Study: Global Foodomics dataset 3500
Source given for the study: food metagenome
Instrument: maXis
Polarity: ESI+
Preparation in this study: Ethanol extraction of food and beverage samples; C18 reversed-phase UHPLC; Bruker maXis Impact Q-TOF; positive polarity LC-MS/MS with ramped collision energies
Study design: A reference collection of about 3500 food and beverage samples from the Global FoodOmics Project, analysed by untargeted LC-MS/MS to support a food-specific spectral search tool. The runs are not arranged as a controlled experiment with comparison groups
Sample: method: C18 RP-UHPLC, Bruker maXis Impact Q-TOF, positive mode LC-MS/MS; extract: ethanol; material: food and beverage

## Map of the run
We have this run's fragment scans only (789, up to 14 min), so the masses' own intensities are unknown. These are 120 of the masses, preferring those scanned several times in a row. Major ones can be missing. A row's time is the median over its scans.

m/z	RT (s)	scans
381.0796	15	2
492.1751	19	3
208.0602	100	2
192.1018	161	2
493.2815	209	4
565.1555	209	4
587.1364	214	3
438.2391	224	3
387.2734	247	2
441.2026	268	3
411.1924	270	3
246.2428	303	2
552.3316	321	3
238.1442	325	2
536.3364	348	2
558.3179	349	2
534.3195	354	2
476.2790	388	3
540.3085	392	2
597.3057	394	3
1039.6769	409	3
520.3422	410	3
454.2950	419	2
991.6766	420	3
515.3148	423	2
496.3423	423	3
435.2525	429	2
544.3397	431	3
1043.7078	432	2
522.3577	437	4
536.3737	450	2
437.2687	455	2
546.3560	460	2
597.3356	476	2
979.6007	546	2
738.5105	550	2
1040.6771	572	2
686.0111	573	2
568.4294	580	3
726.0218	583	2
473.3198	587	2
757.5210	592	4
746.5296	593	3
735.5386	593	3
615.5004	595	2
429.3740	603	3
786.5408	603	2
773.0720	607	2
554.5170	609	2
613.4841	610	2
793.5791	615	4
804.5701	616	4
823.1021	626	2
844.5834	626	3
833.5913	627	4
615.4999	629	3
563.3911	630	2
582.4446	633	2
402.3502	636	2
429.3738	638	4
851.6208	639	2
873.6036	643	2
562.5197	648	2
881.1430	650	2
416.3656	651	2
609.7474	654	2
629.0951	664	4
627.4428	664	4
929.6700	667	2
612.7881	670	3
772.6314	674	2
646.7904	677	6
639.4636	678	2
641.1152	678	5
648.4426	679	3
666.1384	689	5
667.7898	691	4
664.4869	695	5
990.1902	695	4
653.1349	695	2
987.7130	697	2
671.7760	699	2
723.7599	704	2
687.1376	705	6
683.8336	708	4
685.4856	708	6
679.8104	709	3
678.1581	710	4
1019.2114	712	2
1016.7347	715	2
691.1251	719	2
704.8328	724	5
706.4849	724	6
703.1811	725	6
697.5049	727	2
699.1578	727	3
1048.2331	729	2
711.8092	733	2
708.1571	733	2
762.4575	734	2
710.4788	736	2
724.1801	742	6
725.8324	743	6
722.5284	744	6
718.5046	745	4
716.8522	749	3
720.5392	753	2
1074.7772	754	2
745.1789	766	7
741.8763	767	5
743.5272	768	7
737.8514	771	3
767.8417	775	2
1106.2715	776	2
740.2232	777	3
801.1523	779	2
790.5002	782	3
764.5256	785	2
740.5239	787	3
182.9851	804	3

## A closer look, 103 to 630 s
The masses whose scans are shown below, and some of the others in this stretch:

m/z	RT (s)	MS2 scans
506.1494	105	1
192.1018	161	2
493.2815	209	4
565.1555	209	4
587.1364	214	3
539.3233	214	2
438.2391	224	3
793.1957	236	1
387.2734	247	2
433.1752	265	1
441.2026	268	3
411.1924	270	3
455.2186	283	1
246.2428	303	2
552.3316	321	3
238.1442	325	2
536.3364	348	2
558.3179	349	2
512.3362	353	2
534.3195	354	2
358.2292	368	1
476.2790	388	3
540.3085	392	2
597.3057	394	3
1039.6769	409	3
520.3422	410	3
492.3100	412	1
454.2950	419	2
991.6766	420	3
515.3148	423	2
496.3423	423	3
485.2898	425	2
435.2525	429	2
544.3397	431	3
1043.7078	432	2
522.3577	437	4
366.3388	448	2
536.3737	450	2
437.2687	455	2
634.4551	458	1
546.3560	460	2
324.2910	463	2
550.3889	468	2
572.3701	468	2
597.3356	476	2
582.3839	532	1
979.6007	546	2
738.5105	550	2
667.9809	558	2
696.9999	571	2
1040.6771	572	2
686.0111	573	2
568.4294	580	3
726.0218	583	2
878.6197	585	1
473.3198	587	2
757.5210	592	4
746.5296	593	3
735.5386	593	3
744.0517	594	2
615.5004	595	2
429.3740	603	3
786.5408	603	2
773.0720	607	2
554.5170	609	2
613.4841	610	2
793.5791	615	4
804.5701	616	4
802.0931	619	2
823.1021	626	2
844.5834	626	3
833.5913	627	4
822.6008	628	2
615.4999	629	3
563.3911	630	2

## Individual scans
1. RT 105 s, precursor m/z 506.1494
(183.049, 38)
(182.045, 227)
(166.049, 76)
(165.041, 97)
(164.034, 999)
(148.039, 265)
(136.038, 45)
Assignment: Likely DIBOA + O-Hex-Hex, O=C1C(OC2OC(CO)C(OC3OC(CO)C(O)C(O)C3O)C(O)C2O)Oc2ccccc2N1O or a close isomer (C20H27NO14, [M+H]+). Likely class: Benzoxazines.
Annotated peaks: 182.045: C8H8NO4+; 165.041: C5H9O6+; 164.034: C8H6NO3+; 148.039: C8H6NO2+
Candidates for C20H27NO14 [M+H]+, with the chance of each: DIBOA + O-Hex-Hex, O=C1C(OC2OC(CO)C(OC3OC(CO)C(O)C(O)C3O)C(O)C2O)Oc2ccccc2N1O 18%; O=C1C(OC2OC(COC3OC(CO)C(O)C(O)C3O)C(O)C(O)C2O)Oc2ccccc2N1O (in silico) 4%; something else 78%

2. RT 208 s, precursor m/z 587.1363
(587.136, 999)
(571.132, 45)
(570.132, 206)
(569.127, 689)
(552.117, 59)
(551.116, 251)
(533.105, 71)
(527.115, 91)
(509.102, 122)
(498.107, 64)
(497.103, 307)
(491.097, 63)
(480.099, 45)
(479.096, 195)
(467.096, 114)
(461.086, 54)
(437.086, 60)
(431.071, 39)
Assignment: Tentative: Schaftoside (C26H28O14, [M+Na]+), O1CC(O)C(O)C(O)C1c1c(O)c(C2OC(CO)C(O)C(O)C2O)c(O)c2c(=O)cc(-c3ccc(O)cc3)oc12, or a close isomer. The isomer Isoschaftoside (O=c1cc(-c2ccc(O)cc2)oc2c(C3OC(CO)C(O)C(O)C3O)c(O)c(C3OCC(O)C(O)C3O)c(O)c12) fits about as well. Compound class: Flavonoids.
Annotated peaks: 587.136: C26H28NaO14+ (precursor); 569.127: C26H26NaO13+; 527.115: C24H24NaO12+; 497.103: C23H22NaO11+

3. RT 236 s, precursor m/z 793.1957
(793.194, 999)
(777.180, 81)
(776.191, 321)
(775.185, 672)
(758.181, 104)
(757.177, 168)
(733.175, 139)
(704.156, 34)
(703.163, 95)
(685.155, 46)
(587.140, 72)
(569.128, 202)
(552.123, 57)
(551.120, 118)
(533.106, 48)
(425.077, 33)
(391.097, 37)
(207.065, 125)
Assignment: [M+Na]+ of C37H38O18; a weak lead is COc1cc(C=CC(=O)OC2C(c3c(O)c(C4OC(CO)C(O)C(O)C4O)c4oc(-c5ccc(O)cc5)cc(=O)c4c3O)OCC(O)C2O)cc(OC)c1O or something close to it. Likely class: Flavonoids.
Annotated peaks: 793.194: C37H38NaO18+ (precursor); 775.185: C37H36NaO17+; 733.175: C35H34NaO16+; 207.065: C11H11O4+

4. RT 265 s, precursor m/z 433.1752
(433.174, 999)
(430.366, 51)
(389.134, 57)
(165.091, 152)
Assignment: Composition C23H26N2NaO5+; not identified further.
Annotated peaks: 433.174: C23H26N2NaO5+ (precursor); 389.134: C22H22NaO5+; 165.091: C10H13O2+

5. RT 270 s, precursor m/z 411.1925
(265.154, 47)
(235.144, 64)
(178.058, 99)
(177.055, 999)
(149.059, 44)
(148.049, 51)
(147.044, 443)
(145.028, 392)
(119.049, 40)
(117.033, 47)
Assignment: [M+H]+ of C23H26N2O5, probably COc1cc(C=CC(=O)NCCCCNC(=O)C=Cc2ccc(O)cc2)ccc1O. Likely class: Cinnamic acids and derivatives.
Annotated peaks: 265.154: C14H21N2O3+; 235.144: C13H19N2O2+; 177.055: C10H9O3+ feruloyl acylium; 149.059: C9H9O2+; 147.044: C9H7O2+ coumaroyl acylium; 145.028: C9H5O2+; 119.049: C8H7O+; 117.033: C8H5O+
Candidates for C23H26N2O5 [M+H]+, with the chance of each: COc1cc(C=CC(=O)NCCCCNC(=O)C=Cc2ccc(O)cc2)ccc1O 72%; Coumaroyl feruloylputrescine, COc1cc(C=CC(=O)N(CCCCN)C(=O)C=Cc2ccc(O)cc2)ccc1O 4%; something else 24%

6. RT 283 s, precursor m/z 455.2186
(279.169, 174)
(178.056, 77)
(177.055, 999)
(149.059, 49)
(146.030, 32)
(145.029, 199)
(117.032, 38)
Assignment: C25H31N2O6+; most likely C25H30N2O6 as [M+H]+. No structure assigned. Likely class: Cinnamic acids and derivatives.
Annotated peaks: 177.055: C10H9O3+; 149.059: C9H9O2+; 145.029: C9H5O2+
Candidates for C25H30N2O6 [M+H]+, with the chance of each: COc1cc(C=CC(=O)NCCCCCNC(=O)C=Cc2ccc(O)c(OC)c2)ccc1O (in silico) 21%; something else 79%

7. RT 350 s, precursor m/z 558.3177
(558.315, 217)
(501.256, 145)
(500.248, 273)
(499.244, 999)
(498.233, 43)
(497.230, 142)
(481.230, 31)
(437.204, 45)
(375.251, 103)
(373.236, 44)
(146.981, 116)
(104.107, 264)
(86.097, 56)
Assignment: [M+Na]+ of PC 18:1, C26H50NO8P.
Annotated peaks: 558.315: C26H50NNaO8P+ (precursor); 499.244: C23H41NaO8P+; 146.981: C2H5NaO4P+; 104.107: C5H14NO+; 86.097: C5H12N+

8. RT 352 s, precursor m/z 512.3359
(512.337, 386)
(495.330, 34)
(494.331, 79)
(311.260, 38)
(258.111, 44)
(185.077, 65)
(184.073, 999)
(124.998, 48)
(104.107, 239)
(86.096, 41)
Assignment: A weak lead: LPC 16:0;O, C24H50NO8P, [M+H]+.
Annotated peaks: 512.337: C24H51NO8P+ (precursor); 258.111: C8H21NO6P+; 184.073: C5H15NO4P+; 104.107: C5H14NO+; 86.096: C5H12N+

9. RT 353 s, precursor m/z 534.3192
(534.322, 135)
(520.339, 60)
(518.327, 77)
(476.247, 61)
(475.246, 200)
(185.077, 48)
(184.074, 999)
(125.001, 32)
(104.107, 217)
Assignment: Elutes with scan 8, and together they fit one molecule, C24H50NO8P, as [M+H]+ there and [M+Na]+ here. The ion is then C24H50NNaO8P+.
Annotated peaks: 534.322: C24H50NNaO8P+ (precursor); 475.246: C21H41NaO8P+; 104.107: C5H14NO+

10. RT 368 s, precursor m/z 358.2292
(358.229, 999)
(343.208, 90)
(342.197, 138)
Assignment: Composition C24H28N3+; not identified further.
Annotated peaks: 358.229: C24H28N3+ (precursor); 342.197: C23H24N3+
Candidates for C24H28N3 [M]+, with the chance of each: CNc1ccc(C(=C2C=CC(=[N+](C)C)C=C2)c2ccc(N(C)C)cc2)cc1 18%; something else 82%

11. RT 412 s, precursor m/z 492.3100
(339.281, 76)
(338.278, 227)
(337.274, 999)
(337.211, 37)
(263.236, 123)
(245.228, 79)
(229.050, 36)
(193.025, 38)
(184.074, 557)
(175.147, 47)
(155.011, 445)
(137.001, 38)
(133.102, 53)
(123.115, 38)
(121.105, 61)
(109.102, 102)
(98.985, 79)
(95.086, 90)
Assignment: C24H47NO7P+; most likely C24H46NO7P as [M+H]+. No structure assigned. Likely class: Glycerophospholipids.
Annotated peaks: 337.274: C21H37O3+; 245.228: C18H29+; 184.074: C5H15NO4P+; 175.147: C13H19+; 155.011: C3H8O5P+; 133.102: C10H13+; 109.102: C8H13+; 98.985: H4O4P+; 95.086: C7H11+
Candidates for C24H46NO7P [M+H]+, with the chance of each: CCCCCC=CCC=CCCCCCCCC(=O)OCC(O)COP(=O)(O)OCCNC (in silico) 20%; something else 80%

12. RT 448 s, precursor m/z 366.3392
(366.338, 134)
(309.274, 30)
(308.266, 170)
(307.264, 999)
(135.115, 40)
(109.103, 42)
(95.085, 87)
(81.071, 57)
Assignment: C23H44NO2+; most likely C23H44NO2 as [M]+. No structure assigned.
Annotated peaks: 366.338: C23H44NO2+ (precursor); 307.264: C20H35O2+; 95.085: C7H11+; 81.071: C6H9+

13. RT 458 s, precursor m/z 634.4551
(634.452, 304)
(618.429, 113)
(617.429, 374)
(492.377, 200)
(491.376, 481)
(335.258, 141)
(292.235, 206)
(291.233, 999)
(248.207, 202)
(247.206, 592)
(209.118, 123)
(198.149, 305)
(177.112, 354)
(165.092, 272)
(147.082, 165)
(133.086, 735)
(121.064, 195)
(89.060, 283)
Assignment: Composition C33H64NO10+; not identified further. Likely class: Phenol ethers.
Annotated peaks: 634.452: C33H64NO10+ (precursor); 617.429: C33H61O10+; 491.376: C30H51O5+; 335.258: C21H35O3+; 291.233: C19H31O2+; 247.206: C17H27O+; 209.118: C12H17O3+; 198.149: C11H20NO2+; 177.112: C8H17O4+; 165.092: C10H13O2+; 133.086: C6H13O3+; 89.060: C4H9O2+

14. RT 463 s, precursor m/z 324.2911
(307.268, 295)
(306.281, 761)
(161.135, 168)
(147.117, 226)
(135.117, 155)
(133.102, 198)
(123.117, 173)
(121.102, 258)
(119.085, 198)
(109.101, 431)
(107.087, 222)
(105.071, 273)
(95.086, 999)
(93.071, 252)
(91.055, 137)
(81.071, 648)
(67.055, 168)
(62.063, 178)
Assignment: Composition C20H38NO2+; not identified further.
Annotated peaks: 306.281: C20H36NO+; 147.117: C11H15+; 135.117: C10H15+; 133.102: C10H13+; 123.117: C9H15+; 121.102: C9H13+; 119.085: C9H11+; 109.101: C8H13+; 107.087: C8H11+; 105.071: C8H9+; 95.086: C7H11+; 93.071: C7H9+; 91.055: C7H7+; 81.071: C6H9+; 67.055: C5H7+

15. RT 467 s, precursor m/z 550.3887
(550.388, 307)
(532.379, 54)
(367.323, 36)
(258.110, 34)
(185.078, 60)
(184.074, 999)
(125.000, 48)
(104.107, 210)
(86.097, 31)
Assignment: [M+H]+ of LPC 20:1, C28H56NO7P (rule-based lipid annotation). The chain is known only by its carbons and double bonds.
Annotated peaks: 550.388: C28H57NO7P+ (precursor); 532.379: C28H55NO6P+; 184.074: C5H15NO4P+; 125.000: C2H6O4P+; 104.107: C5H14NO+

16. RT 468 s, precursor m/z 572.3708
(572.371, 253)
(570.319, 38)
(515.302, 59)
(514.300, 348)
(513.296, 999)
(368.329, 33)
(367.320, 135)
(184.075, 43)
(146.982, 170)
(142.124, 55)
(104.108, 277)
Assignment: Comes out with scan 15, and together they fit one molecule, C28H56NO7P, as [M+H]+ there and [M+Na]+ here. So this ion is probably C28H56NNaO7P+.
Annotated peaks: 572.371: C28H56NNaO7P+ (precursor); 513.296: C25H47NaO7P+; 146.982: C2H5NaO4P+; 142.124: C8H16NO+; 104.108: C5H14NO+

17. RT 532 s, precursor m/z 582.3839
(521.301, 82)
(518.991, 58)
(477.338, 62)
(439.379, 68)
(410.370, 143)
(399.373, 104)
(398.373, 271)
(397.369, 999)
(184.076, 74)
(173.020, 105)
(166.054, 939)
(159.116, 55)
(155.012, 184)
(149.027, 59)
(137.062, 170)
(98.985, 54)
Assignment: Composition C28H57NO9P+; not identified further. Likely class: Glycerophospholipids.
Annotated peaks: 477.338: C25H50O6P+; 439.379: C27H51O4+; 397.369: C25H49O3+; 184.076: C12H10NO+; 159.116: C12H15+; 155.012: C3H8O5P+; 98.985: H4O4P+

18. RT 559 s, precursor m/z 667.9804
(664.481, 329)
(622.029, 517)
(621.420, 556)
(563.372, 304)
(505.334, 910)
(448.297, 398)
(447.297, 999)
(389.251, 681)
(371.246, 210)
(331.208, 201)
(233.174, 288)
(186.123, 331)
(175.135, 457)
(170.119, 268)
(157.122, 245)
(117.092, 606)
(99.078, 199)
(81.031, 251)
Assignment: Low-mass fragments fit 170.119 C9H16NO2+, 117.092 C6H13O2+.

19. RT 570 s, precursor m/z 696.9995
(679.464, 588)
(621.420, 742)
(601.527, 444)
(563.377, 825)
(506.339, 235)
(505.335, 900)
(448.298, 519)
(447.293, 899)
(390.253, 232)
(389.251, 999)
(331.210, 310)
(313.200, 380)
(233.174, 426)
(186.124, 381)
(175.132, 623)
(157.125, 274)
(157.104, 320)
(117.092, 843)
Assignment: Low-mass fragments fit 117.092 C6H13O2+.

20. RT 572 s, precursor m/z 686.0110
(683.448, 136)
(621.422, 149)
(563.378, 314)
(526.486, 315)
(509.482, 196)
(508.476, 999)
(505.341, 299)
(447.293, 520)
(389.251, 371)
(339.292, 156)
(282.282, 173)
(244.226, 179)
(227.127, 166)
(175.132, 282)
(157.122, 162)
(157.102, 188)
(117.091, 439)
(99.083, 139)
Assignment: Low-mass fragments fit 157.102 C12H13+.

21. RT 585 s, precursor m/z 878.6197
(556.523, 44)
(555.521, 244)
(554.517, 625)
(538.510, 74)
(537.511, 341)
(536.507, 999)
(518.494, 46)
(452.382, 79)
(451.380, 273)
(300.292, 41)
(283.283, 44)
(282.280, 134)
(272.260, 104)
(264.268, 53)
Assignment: A weak lead: Hex2Cer 34:1;O3, C46H87NO14, [M+H]+.
Annotated peaks: 554.517: C34H68NO4+; 536.507: C34H66NO3+; 518.494: C34H64NO2+; 451.380: C28H51O4+; 300.292: C18H38NO2+; 282.280: C18H36NO+; 272.260: C16H34NO2+; 264.268: C18H34N+

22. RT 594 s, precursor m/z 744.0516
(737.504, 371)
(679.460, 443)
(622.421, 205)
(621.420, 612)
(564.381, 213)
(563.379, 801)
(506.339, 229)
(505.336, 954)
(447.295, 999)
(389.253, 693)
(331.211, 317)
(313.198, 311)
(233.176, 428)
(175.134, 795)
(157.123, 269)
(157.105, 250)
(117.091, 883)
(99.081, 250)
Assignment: Low-mass fragments fit 157.123 C9H17O2+.

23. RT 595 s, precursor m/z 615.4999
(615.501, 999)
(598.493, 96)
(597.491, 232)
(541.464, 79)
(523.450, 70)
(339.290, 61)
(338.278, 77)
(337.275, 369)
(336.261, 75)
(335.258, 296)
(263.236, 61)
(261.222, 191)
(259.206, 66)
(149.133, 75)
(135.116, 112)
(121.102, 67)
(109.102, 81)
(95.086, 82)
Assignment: Composition C39H67O5+; not identified further. Likely class: Glycerolipids.
Annotated peaks: 615.501: C39H67O5+ (precursor); 597.491: C39H65O4+; 541.464: C36H61O3+; 523.450: C36H59O2+; 339.290: C21H39O3+; 337.275: C21H37O3+; 335.258: C21H35O3+; 263.236: C18H31O+; 261.222: C18H29O+; 259.206: C18H27O+; 149.133: C11H17+; 135.116: C10H15+; 121.102: C9H13+; 109.102: C8H13+; 95.086: C7H11+

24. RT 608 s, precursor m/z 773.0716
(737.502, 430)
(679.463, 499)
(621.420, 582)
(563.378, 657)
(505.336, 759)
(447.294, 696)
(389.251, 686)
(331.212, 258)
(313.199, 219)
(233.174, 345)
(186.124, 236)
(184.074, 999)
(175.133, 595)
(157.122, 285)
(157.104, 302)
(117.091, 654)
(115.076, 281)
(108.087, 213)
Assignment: Not annotated.

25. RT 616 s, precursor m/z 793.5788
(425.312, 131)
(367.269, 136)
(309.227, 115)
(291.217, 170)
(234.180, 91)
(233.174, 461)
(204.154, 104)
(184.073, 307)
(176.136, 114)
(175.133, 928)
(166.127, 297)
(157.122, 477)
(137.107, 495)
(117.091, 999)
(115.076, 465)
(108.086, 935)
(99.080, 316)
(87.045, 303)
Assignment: Low-mass fragments fit 87.045 C4H7O2+.

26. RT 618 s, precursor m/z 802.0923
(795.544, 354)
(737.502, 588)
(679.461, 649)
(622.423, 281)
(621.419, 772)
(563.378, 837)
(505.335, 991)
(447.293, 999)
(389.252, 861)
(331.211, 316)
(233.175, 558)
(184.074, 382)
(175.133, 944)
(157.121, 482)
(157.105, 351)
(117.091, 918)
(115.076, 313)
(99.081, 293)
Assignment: No confident match or formula.

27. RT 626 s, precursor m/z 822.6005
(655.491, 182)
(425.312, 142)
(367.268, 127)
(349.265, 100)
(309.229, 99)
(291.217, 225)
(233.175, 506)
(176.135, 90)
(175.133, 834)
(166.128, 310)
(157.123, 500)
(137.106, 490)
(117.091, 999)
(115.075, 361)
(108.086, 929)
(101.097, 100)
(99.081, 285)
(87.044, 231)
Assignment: Tentative composition C47H85NO8P+. This scan alone may not settle the call.
Annotated peaks: 291.217: C15H31O5+; 233.175: C12H25O4+; 175.133: C9H19O3+; 157.123: C9H17O2+; 117.091: C6H13O2+; 115.075: C6H11O2+; 101.097: C6H13O+; 99.081: C6H11O+; 87.044: C4H7O2+

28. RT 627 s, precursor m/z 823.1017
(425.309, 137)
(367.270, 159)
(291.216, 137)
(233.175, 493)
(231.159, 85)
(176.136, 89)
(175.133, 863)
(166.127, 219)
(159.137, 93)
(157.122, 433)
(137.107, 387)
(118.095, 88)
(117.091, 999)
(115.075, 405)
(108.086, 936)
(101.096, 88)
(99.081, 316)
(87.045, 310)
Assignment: Low-mass fragments fit 137.107 C8H13N2+, 87.045 C4H7O2+.

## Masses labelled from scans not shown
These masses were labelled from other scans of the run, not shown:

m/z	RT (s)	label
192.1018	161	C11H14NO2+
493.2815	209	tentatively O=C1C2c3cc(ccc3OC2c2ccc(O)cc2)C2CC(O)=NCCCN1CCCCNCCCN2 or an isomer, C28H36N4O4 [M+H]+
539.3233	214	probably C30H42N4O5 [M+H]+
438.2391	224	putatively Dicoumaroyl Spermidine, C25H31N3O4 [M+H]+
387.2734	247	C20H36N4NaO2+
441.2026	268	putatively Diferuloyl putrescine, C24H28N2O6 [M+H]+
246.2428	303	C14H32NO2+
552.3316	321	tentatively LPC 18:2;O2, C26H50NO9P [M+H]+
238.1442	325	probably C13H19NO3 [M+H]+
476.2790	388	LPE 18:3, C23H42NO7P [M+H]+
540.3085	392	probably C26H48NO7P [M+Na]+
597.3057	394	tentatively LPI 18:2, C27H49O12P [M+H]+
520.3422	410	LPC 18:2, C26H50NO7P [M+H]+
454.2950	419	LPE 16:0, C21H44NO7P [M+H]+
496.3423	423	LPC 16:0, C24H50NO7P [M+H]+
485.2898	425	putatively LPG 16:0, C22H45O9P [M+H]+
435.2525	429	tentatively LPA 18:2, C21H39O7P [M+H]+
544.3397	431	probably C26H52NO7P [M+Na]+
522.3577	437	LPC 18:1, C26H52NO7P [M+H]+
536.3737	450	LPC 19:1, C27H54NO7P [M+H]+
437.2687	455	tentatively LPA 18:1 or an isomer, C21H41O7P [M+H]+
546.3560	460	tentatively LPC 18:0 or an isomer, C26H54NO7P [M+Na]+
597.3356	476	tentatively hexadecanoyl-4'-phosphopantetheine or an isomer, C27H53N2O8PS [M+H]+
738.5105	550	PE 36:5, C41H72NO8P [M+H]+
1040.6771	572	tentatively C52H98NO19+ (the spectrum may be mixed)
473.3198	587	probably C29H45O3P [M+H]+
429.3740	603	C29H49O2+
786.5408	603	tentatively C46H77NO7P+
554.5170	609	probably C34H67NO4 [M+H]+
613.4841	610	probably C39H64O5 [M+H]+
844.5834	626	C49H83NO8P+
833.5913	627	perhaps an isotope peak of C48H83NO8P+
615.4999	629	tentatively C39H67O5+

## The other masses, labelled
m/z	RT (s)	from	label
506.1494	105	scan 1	likely DIBOA + O-Hex-Hex or an isomer, C20H27NO14 [M+H]+
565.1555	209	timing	probably [M+H]+ of the molecule that gives 587.1364 (tentatively Schaftoside or an isomer)
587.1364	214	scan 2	tentatively Schaftoside or an isomer, C26H28O14 [M+Na]+
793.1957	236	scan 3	tentatively COc1cc(C=CC(=O)OC2C(c3c(O)c(C4OC(CO)C(O)C(O)C4O)c4oc(-c5ccc(O)cc5)cc(=O)c4c3O)OCC(O)C2O)cc(OC)c1O or an isomer, C37H38O18 [M+Na]+
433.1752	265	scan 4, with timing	probably [M+Na]+ of the molecule that gives 411.1924 (C23H26N2O5)
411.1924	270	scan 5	likely COc1cc(C=CC(=O)NCCCCNC(=O)C=Cc2ccc(O)cc2)ccc1O, C23H26N2O5 [M+H]+
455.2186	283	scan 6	probably C25H30N2O6 [M+H]+
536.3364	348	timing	probably [M+H]+ of the molecule that gives 558.3179 (PC 18:1)
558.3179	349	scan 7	PC 18:1, C26H50NO8P [M+Na]+
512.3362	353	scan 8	tentatively LPC 16:0;O, C24H50NO8P [M+H]+
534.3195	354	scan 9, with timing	probably [M+Na]+ of the molecule that gives 512.3362 (tentatively LPC 16:0;O)
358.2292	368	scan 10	C24H28N3+
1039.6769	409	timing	probably [2M+H]+ of the molecule that gives 520.3422 (LPC 18:2)
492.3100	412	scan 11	probably C24H46NO7P [M+H]+
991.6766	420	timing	probably [2M+H]+ of the molecule that gives 496.3423 (LPC 16:0)
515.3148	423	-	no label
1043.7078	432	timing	probably [2M+H]+ of the molecule that gives 544.3397 (C26H52NO7P)
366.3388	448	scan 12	probably C23H44NO2 [M]+
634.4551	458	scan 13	C33H64NO10+
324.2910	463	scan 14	C20H38NO2+
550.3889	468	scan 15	LPC 20:1, C28H56NO7P [M+H]+
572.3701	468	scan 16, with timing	probably [M+Na]+ of the molecule that gives 550.3889 (LPC 20:1)
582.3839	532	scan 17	C28H57NO9P+
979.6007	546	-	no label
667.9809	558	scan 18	no label
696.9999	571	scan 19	no label
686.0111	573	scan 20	no label
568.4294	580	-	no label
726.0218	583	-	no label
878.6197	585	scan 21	tentatively Hex2Cer 34:1;O3, C46H87NO14 [M+H]+
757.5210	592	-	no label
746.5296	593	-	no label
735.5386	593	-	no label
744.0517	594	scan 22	no label
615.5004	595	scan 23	C39H67O5+
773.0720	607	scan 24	no label
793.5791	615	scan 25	no label
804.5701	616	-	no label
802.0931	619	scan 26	no label
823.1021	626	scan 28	no label
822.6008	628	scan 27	tentatively C47H85NO8P+
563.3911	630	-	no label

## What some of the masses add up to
- At 214 s, 2 masses probably come from one molecule, tentatively Schaftoside or an isomer (C26H28O14): 587.1364 [M+Na]+ and 565.1555 [M+H]+.
- At 270 s, 2 masses probably come from one molecule, likely COc1cc(C=CC(=O)NCCCCNC(=O)C=Cc2ccc(O)cc2)ccc1O (C23H26N2O5): 411.1924 [M+H]+ and 433.1752 [M+Na]+.
- At 349 s, 2 masses probably come from one molecule, PC 18:1 (C26H50NO8P): 558.3179 [M+Na]+ and 536.3364 [M+H]+.
- At 353 s, 2 masses probably come from one molecule, tentatively LPC 16:0;O (C24H50NO8P): 512.3362 [M+H]+ and 534.3195 [M+Na]+.
- At 410 s, 2 masses probably come from one molecule, LPC 18:2 (C26H50NO7P): 520.3422 [M+H]+ and 1039.6769 [2M+H]+.
- At 423 s, 2 masses probably come from one molecule, LPC 16:0 (C24H50NO7P): 496.3423 [M+H]+ and 991.6766 [2M+H]+.
- At 431 s, 2 masses probably come from one molecule, C26H52NO7P: 544.3397 [M+Na]+ and 1043.7078 [2M+H]+.
- At 468 s, 2 masses probably come from one molecule, LPC 20:1 (C28H56NO7P): 550.3889 [M+H]+ and 572.3701 [M+Na]+.